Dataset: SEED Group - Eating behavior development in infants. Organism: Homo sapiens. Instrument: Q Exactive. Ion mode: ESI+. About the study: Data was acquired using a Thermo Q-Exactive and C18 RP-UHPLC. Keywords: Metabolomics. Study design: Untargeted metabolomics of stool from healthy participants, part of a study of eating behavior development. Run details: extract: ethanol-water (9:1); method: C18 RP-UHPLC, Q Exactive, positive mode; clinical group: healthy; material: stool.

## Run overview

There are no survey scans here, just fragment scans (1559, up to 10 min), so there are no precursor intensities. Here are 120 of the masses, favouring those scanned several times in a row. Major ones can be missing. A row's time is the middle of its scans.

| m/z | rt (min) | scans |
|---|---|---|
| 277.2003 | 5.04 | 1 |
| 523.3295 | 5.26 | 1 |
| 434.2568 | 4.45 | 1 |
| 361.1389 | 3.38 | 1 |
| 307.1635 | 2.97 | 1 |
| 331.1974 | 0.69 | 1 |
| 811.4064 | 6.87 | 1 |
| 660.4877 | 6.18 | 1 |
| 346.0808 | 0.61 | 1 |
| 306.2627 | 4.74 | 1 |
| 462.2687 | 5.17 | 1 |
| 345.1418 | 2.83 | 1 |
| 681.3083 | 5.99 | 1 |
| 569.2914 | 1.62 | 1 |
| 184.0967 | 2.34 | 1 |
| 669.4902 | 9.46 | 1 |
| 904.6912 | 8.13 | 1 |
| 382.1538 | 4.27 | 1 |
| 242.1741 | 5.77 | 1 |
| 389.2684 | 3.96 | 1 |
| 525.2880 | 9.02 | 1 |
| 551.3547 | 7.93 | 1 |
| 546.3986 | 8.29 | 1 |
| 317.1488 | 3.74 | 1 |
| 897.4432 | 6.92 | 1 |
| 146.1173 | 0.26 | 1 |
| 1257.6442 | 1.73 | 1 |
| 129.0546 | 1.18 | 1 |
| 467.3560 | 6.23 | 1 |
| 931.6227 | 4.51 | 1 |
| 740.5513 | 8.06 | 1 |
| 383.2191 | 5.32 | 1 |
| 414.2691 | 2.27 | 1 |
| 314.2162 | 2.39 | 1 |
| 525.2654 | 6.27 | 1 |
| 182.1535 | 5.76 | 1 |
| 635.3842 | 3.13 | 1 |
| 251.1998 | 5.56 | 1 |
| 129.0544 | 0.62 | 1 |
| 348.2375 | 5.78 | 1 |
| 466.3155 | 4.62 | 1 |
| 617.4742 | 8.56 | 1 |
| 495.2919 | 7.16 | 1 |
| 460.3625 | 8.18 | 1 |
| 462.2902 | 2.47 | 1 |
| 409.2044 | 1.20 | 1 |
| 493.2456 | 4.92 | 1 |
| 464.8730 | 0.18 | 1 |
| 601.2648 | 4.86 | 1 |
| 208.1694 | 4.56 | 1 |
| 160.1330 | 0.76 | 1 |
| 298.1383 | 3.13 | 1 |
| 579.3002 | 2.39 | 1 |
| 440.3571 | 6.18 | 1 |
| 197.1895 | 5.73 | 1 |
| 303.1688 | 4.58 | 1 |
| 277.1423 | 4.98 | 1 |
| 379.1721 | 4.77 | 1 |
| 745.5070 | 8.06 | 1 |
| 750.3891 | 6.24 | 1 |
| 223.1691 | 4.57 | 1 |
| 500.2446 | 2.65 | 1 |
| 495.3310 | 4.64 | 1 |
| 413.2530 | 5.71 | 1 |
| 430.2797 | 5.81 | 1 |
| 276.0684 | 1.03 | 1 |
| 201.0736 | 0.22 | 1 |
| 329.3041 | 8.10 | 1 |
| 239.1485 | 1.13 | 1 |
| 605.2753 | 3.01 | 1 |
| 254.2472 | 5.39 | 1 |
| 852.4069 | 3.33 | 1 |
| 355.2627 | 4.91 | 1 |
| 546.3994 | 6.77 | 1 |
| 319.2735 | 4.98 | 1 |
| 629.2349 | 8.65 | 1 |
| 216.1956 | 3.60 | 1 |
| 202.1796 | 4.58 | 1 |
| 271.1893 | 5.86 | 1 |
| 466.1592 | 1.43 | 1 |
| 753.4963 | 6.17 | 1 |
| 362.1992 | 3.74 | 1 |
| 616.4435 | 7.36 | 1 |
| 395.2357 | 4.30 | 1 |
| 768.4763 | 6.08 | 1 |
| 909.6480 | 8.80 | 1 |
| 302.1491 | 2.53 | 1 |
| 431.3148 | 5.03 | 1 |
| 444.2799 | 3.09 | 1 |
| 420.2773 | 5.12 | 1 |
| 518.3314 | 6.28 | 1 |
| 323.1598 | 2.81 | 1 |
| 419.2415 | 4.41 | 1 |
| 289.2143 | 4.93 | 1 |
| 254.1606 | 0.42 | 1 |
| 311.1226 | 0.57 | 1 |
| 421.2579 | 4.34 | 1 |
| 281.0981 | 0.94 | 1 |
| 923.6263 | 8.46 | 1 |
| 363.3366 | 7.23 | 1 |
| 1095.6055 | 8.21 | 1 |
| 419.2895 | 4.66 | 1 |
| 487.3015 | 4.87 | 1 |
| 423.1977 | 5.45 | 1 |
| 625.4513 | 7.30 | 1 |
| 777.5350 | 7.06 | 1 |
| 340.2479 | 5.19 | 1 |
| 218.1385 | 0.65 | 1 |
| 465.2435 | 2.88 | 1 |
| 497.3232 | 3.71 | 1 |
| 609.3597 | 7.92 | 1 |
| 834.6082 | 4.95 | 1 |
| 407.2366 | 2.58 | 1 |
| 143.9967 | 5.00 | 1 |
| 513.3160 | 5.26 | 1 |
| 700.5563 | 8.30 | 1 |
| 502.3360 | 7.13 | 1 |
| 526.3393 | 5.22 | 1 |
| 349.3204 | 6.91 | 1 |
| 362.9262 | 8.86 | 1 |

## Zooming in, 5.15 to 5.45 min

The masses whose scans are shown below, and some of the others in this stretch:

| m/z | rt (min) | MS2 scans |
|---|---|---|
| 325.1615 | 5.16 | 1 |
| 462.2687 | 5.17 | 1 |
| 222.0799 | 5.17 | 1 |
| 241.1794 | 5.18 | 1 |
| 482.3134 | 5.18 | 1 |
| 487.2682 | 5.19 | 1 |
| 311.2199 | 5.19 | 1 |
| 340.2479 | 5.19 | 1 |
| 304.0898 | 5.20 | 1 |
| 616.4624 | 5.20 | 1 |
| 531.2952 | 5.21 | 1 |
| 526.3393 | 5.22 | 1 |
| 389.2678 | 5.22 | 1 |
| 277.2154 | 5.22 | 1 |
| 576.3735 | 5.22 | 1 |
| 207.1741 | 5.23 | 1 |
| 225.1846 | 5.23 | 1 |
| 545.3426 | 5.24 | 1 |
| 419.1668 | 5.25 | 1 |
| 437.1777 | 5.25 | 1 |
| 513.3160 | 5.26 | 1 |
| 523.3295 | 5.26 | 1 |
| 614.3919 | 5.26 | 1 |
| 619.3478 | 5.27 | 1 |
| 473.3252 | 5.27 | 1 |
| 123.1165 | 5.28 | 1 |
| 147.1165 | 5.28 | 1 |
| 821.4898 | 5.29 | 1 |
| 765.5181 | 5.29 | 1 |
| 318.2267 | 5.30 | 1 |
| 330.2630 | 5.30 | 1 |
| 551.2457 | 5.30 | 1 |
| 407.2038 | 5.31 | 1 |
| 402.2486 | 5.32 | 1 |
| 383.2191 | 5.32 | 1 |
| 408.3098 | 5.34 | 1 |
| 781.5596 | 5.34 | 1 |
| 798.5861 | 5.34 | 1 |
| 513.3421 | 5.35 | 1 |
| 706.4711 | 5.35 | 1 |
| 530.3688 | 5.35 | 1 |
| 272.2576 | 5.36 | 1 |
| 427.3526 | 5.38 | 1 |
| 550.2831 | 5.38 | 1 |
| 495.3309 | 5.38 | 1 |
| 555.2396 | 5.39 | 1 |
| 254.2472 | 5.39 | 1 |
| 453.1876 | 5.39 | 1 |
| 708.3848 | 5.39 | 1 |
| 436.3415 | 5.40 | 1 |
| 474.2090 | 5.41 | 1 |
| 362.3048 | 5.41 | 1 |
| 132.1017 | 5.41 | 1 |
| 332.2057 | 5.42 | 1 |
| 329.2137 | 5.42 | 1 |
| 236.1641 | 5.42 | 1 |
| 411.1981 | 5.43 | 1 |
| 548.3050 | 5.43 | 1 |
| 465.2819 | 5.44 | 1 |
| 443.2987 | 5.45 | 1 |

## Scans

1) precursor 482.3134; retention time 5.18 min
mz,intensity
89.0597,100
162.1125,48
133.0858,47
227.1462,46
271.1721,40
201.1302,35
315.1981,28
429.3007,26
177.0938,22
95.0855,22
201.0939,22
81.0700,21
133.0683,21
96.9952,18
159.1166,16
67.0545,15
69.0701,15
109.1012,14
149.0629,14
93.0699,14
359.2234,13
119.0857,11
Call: Small ions: 162.1125 C7H16NO3+, 159.1166 C12H15+, 95.0855 C7H11+, 89.0597 C4H9O2+, 81.0700 C6H9+. Commonly read as 89.0597 (polyethylene glycol unit), though other structures fit.

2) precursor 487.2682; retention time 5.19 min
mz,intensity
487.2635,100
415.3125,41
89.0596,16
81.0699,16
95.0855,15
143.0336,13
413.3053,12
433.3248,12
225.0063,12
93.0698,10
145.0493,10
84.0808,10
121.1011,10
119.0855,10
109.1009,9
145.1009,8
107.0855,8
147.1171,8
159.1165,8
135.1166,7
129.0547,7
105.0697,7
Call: Small ions: 95.0855 C7H11+, 93.0698 C7H9+, 89.0596 C4H9O2+, 84.0808 C5H10N+, 81.0699 C6H9+. Commonly read as 89.0596 (polyethylene glycol unit), 84.0808 (lysine or pipecolate immonium), though other structures fit.

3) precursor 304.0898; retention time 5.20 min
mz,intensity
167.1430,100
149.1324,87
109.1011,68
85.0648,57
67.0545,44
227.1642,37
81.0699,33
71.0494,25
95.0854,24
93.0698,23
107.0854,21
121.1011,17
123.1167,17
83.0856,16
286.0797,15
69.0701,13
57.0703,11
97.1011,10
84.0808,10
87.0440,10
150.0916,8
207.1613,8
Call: Mass differences fit H2O to 286.0797. Small ions: 95.0854 C7H11+, 85.0648 C5H9O+, 81.0699 C6H9+, 71.0494 C4H7O+, 67.0545 C5H7+.

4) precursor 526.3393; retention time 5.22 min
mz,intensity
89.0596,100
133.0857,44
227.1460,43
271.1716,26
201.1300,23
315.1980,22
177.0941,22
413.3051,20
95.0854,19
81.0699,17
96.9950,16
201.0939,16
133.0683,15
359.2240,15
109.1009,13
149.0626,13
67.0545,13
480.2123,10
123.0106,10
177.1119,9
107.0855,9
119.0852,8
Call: Best ion formula, uncertain: C28H48NO8+. This scan alone may not settle the call. (p = 0.78).
Chance of each structure for C28H44O8 [M+NH4]+:
- 0.21 CA Succinoyl AP1 5, CC(CCC(=O)O)C1CCC2C3C(O)CC4CC(OC(=O)CCC(=O)O)CCC4(C)C3CC(O)C12C
- 0.79 something else

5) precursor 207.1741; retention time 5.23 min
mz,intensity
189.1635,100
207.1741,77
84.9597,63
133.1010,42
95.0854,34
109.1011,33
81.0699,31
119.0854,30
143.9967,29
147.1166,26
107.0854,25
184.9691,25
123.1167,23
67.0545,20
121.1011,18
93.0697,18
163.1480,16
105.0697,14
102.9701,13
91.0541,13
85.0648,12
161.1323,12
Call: Fragments: 189.1635 C14H21+, 147.1166 C11H15+, 119.0854 C9H11+, 109.1011 C8H13+, 95.0854 C7H11+, 81.0699 C6H9+. Ion C14H23O+, likely [M+H]+ of C14H22O; structure open. (p = 0.75)

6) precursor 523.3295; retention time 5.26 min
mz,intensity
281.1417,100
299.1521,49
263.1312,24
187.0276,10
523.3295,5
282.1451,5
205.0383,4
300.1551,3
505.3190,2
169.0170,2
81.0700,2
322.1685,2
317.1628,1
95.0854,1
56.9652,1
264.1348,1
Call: Tentative formulas, best first: C27H47N4O4S+ 0.09.

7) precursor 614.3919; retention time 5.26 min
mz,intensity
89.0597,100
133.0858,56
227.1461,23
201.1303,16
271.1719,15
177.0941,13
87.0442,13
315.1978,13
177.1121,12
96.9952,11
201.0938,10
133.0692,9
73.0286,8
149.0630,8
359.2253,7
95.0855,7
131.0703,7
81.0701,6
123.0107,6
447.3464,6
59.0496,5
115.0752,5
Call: Tentative formulas, best first: C29H60NO10S+ 0.08. Small ions: 131.0703 C6H11O3+, 95.0855 C7H11+, 89.0597 C4H9O2+, 87.0442 C4H7O2+, 73.0286 C3H5O2+. Commonly read as 89.0597 (polyethylene glycol unit), though other structures fit.

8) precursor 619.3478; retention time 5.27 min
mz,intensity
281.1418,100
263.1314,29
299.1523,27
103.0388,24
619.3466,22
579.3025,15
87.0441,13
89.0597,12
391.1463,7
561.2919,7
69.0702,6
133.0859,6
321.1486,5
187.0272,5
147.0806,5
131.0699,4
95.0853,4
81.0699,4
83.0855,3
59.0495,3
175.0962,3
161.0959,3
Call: Small ions: 103.0388 C4H7O3+, 89.0597 C4H9O2+, 87.0441 C4H7O2+, 69.0702 C5H9+.

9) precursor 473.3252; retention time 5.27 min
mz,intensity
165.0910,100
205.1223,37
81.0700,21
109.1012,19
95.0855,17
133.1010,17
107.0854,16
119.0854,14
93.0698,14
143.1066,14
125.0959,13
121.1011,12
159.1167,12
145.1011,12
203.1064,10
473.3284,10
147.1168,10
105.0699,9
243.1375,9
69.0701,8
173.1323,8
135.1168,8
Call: Fragment formulas: 205.1223 C13H17O2+, 165.0910 C10H13O2+, 81.0700 C6H9+. Ion formula C29H45O5+; adduct and structure open. (p = 1.00).
Chance of each structure for C29H44O5 [M+H]+:
- 0.05 COc1cc(C)c(OC)c(CC=C(C)CC(O)C=C(C)CCCC(C)C(=O)CC2OC2(C)C)c1
- 0.04 COc1cc(C)c(OC)c(CC=C(C)CC(=O)C=C(C)CCCC(C)C(=O)CCC(C)(C)O)c1
- 0.04 COc1cc(C)c(OC)c(CC=C(C)CC(O)C=C(C)CCC=C(C)C2CC(O)C(C)(C)O2)c1
- 0.03 COc1cc(C)c(OC)c(CC=C(C)CC(=O)CC2(C)CCCC2(C)C(=O)CCC(C)(C)O)c1
- 0.03 COc1cc(C)c(OC)c(CC=C(C)CC(=O)C=C(C)CCC=C(C)CCC(O)C(C)(C)O)c1
- 0.81 something else

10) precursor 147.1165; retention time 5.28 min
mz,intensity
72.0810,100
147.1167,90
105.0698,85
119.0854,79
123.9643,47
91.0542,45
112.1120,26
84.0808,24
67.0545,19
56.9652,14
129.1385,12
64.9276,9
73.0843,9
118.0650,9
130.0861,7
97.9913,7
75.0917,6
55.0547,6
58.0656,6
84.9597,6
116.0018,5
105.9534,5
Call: Mass differences fit C2H4 to 119.0854, C3H6 to 105.0698, C4H8 to 91.0542. Small ions: 119.0854 C9H11+, 105.0698 C8H9+, 91.0542 C7H7+, 67.0545 C5H7+, 55.0547 C4H7+. Commonly read as 91.0542 (benzyl or tropylium), though other structures fit.

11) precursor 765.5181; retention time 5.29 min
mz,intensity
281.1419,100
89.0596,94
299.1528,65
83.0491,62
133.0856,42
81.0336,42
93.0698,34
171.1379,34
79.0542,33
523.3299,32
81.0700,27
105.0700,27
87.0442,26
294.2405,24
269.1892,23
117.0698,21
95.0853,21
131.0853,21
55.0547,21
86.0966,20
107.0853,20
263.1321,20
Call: Small ions: 171.1379 C10H19O2+, 93.0698 C7H9+, 89.0596 C4H9O2+, 83.0491 C5H7O+, 81.0336 C5H5O+. Commonly read as 89.0596 (polyethylene glycol unit), though other structures fit.

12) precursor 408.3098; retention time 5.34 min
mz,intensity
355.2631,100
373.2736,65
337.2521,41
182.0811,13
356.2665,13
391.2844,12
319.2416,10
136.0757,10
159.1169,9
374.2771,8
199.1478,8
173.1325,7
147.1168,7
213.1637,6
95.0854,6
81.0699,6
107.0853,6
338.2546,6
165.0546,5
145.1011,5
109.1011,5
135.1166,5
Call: Peaks explained: 373.2736 C24H37O3+, 355.2631 C24H35O2+, 337.2521 C24H33O+, 182.0811 C9H12NO3+. [M+NH4]+ of C24H38O4; a weak lead is 7alpha-hydroxy-3-oxo-5beta-cholan-24-oate, CC(CCC(=O)O)C1CCC2C3C(O)CC4CC(=O)CCC4(C)C3CCC12C or something close to it. (p = 0.67)

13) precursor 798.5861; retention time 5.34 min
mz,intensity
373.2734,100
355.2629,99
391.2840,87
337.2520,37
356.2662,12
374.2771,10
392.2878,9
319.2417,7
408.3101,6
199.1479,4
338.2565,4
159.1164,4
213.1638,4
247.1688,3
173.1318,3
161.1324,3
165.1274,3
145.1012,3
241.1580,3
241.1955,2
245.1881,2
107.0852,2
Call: Comes out with scan 12, and together they fit one molecule, C24H38O4, as [M+NH4]+ there and [2M+NH4]+ here. That would make the ion C48H80NO8+.

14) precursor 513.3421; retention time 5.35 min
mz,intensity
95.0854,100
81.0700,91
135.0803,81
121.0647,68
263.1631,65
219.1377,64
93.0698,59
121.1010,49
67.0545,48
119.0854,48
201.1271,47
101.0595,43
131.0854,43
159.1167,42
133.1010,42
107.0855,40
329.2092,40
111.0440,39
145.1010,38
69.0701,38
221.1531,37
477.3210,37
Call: Best ion formula, uncertain: C28H49O8+. This scan alone may not settle the call. (p = 0.68)

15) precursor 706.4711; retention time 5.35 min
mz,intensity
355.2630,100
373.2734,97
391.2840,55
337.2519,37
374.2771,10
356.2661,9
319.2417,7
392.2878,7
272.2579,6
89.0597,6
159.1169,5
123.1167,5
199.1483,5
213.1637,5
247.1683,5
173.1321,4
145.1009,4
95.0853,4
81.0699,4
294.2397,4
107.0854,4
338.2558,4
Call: Small ions: 159.1169 C12H15+, 123.1167 C9H15+, 89.0597 C4H9O2+.

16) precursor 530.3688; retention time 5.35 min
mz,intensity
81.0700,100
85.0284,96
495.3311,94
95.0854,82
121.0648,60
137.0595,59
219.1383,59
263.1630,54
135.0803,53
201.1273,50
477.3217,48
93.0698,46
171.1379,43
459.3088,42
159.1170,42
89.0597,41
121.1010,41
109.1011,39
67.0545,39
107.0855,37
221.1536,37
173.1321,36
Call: Tentative formulas, best first: C28H52NO8+ 0.55. Assuming C28H52NO8+: fragment formulas: 495.3311 C28H47O7+, 95.0854 C7H11+, 85.0284 C4H5O2+, 81.0700 C6H9+. Mass differences fit H2O + NH3 to 495.3311.

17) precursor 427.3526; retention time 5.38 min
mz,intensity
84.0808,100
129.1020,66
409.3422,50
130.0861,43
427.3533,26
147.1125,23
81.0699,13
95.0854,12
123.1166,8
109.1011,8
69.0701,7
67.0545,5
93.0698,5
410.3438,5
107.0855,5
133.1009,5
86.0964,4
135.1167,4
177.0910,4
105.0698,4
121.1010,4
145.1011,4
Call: Fragments: 409.3422 C24H45N2O3+, 147.1125 C6H15N2O2+, 130.0861 C6H12NO2+, 129.1020 C6H13N2O+, 84.0808 C5H10N+, 81.0699 C6H9+. Ion C24H47N2O4+, likely [M+H]+ of C24H46N2O4; structure open. (p = 0.96)

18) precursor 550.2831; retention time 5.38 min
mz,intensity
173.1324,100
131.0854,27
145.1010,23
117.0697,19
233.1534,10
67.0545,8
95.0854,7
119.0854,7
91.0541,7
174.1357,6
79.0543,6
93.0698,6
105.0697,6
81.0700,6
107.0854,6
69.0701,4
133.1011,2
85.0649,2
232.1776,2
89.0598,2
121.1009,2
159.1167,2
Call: Assigned ions: 173.1324 C13H17+, 145.1010 C11H13+, 131.0854 C10H11+, 117.0697 C9H9+. Ion C25H44NO12+, likely [M+NH4]+ of C25H40O12; structure open. (p = 0.79)

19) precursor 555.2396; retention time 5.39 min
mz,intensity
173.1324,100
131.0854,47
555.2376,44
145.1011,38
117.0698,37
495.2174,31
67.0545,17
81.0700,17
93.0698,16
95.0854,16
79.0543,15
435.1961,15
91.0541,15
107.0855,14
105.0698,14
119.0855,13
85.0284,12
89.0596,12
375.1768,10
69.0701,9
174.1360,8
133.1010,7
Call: Comes out with scan 18, and together they fit one molecule, C25H40O12, as [M+NH4]+ there and [M+Na]+ here. That would make the ion C25H40NaO12+.

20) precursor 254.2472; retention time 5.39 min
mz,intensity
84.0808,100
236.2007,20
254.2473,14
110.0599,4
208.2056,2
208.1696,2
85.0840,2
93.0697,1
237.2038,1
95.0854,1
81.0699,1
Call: Best ion formula, uncertain: C16H32NO+. (p = 0.89).
Chance of each structure for C16H31NO [M+H]+:
- 0.11 2-(3,5-dimethylcyclohexyl)-1-piperidin-2-ylpropan-2-ol, CC1CC(C)CC(C(C)(O)CC2CCCCN2)C1
- 0.05 2-(4-ethylcyclohexyl)-1-piperidin-2-ylpropan-2-ol, CCC1CCC(C(C)(O)CC2CCCCN2)CC1
- 0.04 2-(3,4-dimethylcyclohexyl)-1-piperidin-2-ylpropan-2-ol, CC1CCC(C(C)(O)CC2CCCCN2)CC1C
- 0.03 2-(3-ethylcyclohexyl)-1-piperidin-2-ylpropan-2-ol, CCC1CCCC(C(C)(O)CC2CCCCN2)C1
- 0.77 something else

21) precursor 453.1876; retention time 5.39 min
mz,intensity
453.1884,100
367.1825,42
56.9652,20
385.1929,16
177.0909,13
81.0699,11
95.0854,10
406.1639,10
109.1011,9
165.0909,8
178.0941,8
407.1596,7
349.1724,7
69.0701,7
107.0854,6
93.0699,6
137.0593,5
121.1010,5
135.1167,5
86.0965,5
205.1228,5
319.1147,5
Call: Small ions: 109.1011 C8H13+, 107.0854 C8H11+, 95.0854 C7H11+, 81.0699 C6H9+, 69.0701 C5H9+.

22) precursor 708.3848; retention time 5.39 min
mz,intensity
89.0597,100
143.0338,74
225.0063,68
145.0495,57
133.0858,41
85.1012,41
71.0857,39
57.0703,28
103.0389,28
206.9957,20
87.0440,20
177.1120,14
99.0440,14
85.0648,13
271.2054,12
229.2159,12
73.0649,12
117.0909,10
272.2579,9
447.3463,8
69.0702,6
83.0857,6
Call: Small ions: 103.0389 C4H7O3+, 89.0597 C4H9O2+, 85.1012 C6H13+, 71.0857 C5H11+, 57.0703 C4H9+. Commonly read as 89.0597 (polyethylene glycol unit), though other structures fit.

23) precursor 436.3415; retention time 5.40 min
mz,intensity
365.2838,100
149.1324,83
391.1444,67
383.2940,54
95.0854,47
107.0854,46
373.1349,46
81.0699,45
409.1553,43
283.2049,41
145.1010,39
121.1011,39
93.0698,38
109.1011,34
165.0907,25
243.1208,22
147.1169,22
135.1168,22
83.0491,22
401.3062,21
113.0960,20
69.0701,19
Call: Peaks explained: 383.2940 C26H39O2+, 365.2838 C26H37O+, 149.1324 C11H17+. Ion C26H46NO4+, likely [M+NH4]+ of C26H42O4; structure open. (p = 0.70).
Chance of each structure for C26H42O4 [M+NH4]+:
- 0.09 C=C1C(=CC=C2CCCC3(C)C2CCC3C(O)CCCC(C)(C)O)CC(O)CC1O
- 0.08 Maxacalcitol, C=C1C(=CC=C2CCCC3(C)C2CCC3C(C)OCCC(C)(C)O)CC(O)CC1O
- 0.05 C=C1C(=CC=C2CCCC3(C)C2CCC3C(C)(O)CCC(C)(C)O)CC(O)CC1O
- 0.03 CCC1C(=O)C2C3CCC(C(C)CCC(=O)O)C3(C)CCC2C2(C)CCC(O)CC12
- 0.75 something else

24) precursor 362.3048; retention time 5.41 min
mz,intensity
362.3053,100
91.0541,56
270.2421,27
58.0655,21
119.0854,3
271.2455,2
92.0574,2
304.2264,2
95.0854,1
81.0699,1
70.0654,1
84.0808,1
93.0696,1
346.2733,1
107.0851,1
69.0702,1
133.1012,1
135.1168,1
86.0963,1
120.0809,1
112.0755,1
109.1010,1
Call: Fragments: 270.2421 C16H32NO2+, 119.0854 C9H11+, 91.0541 C7H7+, 58.0655 C3H8N+. Likely C[N+](C)(CCCCCCCCCCCCCC(=O)O)Cc1ccccc1 or a close isomer (C23H40NO2, [M]+). (p = 0.76)

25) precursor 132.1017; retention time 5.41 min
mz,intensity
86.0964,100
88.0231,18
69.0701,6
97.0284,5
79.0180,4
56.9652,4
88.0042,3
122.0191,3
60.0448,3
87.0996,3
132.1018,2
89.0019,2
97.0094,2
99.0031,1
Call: Peaks explained: 86.0964 C5H12N+, 69.0701 C5H9+. [M+H]+ of C6H13NO2; a weak lead is Leucine, CC(C)CC(N)C(=O)O or something close to it. (p = 0.50)

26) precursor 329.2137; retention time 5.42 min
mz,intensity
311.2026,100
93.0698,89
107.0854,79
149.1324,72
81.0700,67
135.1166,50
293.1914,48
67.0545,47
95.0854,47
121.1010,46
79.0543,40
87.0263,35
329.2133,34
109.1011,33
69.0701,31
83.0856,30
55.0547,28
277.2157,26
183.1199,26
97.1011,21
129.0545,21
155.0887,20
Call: Tentative formulas, best first: C18H33O3S+ 0.67. Assuming C18H33O3S+: assigned ions: 311.2026 C18H31O2S+, 107.0854 C8H11+, 93.0698 C7H9+. Mass differences fit H2O to 311.2026.

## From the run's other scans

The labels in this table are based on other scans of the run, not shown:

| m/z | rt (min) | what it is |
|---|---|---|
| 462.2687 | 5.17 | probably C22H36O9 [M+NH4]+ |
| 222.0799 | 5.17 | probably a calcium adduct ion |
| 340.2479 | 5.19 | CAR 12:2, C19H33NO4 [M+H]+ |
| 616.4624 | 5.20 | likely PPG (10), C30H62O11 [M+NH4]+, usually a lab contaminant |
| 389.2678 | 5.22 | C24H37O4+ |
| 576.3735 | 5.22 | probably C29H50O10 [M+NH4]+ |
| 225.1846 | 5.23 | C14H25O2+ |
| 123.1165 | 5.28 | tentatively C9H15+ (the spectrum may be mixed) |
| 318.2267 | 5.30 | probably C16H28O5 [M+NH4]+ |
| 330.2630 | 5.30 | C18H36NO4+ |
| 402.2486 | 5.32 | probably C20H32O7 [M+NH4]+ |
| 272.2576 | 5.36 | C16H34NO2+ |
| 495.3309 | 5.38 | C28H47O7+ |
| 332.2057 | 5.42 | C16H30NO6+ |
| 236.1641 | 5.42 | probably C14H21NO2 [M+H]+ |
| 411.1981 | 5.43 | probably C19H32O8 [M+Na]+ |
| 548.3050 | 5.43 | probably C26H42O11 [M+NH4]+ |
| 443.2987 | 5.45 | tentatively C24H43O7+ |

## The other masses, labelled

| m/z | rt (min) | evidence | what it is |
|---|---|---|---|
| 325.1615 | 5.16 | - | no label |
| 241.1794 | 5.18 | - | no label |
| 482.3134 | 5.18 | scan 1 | no label |
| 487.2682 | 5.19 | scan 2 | no label |
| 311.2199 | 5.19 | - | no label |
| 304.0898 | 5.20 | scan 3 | no label |
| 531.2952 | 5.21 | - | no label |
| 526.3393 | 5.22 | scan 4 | tentatively C28H48NO8+ |
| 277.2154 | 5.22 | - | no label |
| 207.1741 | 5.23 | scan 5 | probably C14H22O [M+H]+ |
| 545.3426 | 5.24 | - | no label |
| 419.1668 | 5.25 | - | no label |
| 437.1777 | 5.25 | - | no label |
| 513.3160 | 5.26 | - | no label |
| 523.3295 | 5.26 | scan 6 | no label |
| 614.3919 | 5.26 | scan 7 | no label |
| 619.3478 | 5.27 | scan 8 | no label |
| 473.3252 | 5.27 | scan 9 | C29H45O5+ |
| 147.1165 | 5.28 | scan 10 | no label |
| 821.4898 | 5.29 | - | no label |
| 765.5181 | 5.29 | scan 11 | no label |
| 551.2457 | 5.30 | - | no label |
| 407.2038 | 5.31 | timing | probably [M+Na]+ of the molecule that gives 402.2486 (C20H32O7) |
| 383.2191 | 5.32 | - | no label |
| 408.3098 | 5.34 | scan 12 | tentatively 7alpha-hydroxy-3-oxo-5beta-cholan-24-oate or an isomer, C24H38O4 [M+NH4]+ |
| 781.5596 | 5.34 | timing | probably [2M+H]+ of the molecule that gives 408.3098 (tentatively 7alpha-hydroxy-3-oxo-5beta-cholan-24-oate or an isomer) |
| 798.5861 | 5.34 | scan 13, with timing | probably [2M+NH4]+ of the molecule that gives 408.3098 (tentatively 7alpha-hydroxy-3-oxo-5beta-cholan-24-oate or an isomer) |
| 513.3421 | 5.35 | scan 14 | tentatively C28H49O8+ |
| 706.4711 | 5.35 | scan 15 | no label |
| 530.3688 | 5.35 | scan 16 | no label |
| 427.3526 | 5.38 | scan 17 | probably C24H46N2O4 [M+H]+ |
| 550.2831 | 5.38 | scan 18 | probably C25H40O12 [M+NH4]+ |
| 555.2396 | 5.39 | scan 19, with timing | probably [M+Na]+ of the molecule that gives 550.2831 (C25H40O12) |
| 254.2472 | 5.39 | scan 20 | tentatively C16H32NO+ |
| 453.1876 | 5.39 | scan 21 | no label |
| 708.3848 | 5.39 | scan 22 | no label |
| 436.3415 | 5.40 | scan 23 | probably C26H42O4 [M+NH4]+ |
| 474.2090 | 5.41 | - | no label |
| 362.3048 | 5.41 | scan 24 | likely C[N+](C)(CCCCCCCCCCCCCC(=O)O)Cc1ccccc1 or an isomer, C23H40NO2 [M]+ |
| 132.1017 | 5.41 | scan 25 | tentatively Leucine or an isomer, C6H13NO2 [M+H]+ |
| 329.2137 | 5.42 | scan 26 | no label |
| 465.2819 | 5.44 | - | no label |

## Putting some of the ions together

- At 5.32 min, 2 masses probably come from one molecule, C20H32O7: 402.2486 [M+NH4]+ and 407.2038 [M+Na]+.
- At 5.34 min, 3 masses probably come from one molecule, tentatively 7alpha-hydroxy-3-oxo-5beta-cholan-24-oate or an isomer (C24H38O4): 408.3098 [M+NH4]+, 781.5596 [2M+H]+ and 798.5861 [2M+NH4]+.
- At 5.38 min, 2 masses probably come from one molecule, C25H40O12: 550.2831 [M+NH4]+ and 555.2396 [M+Na]+.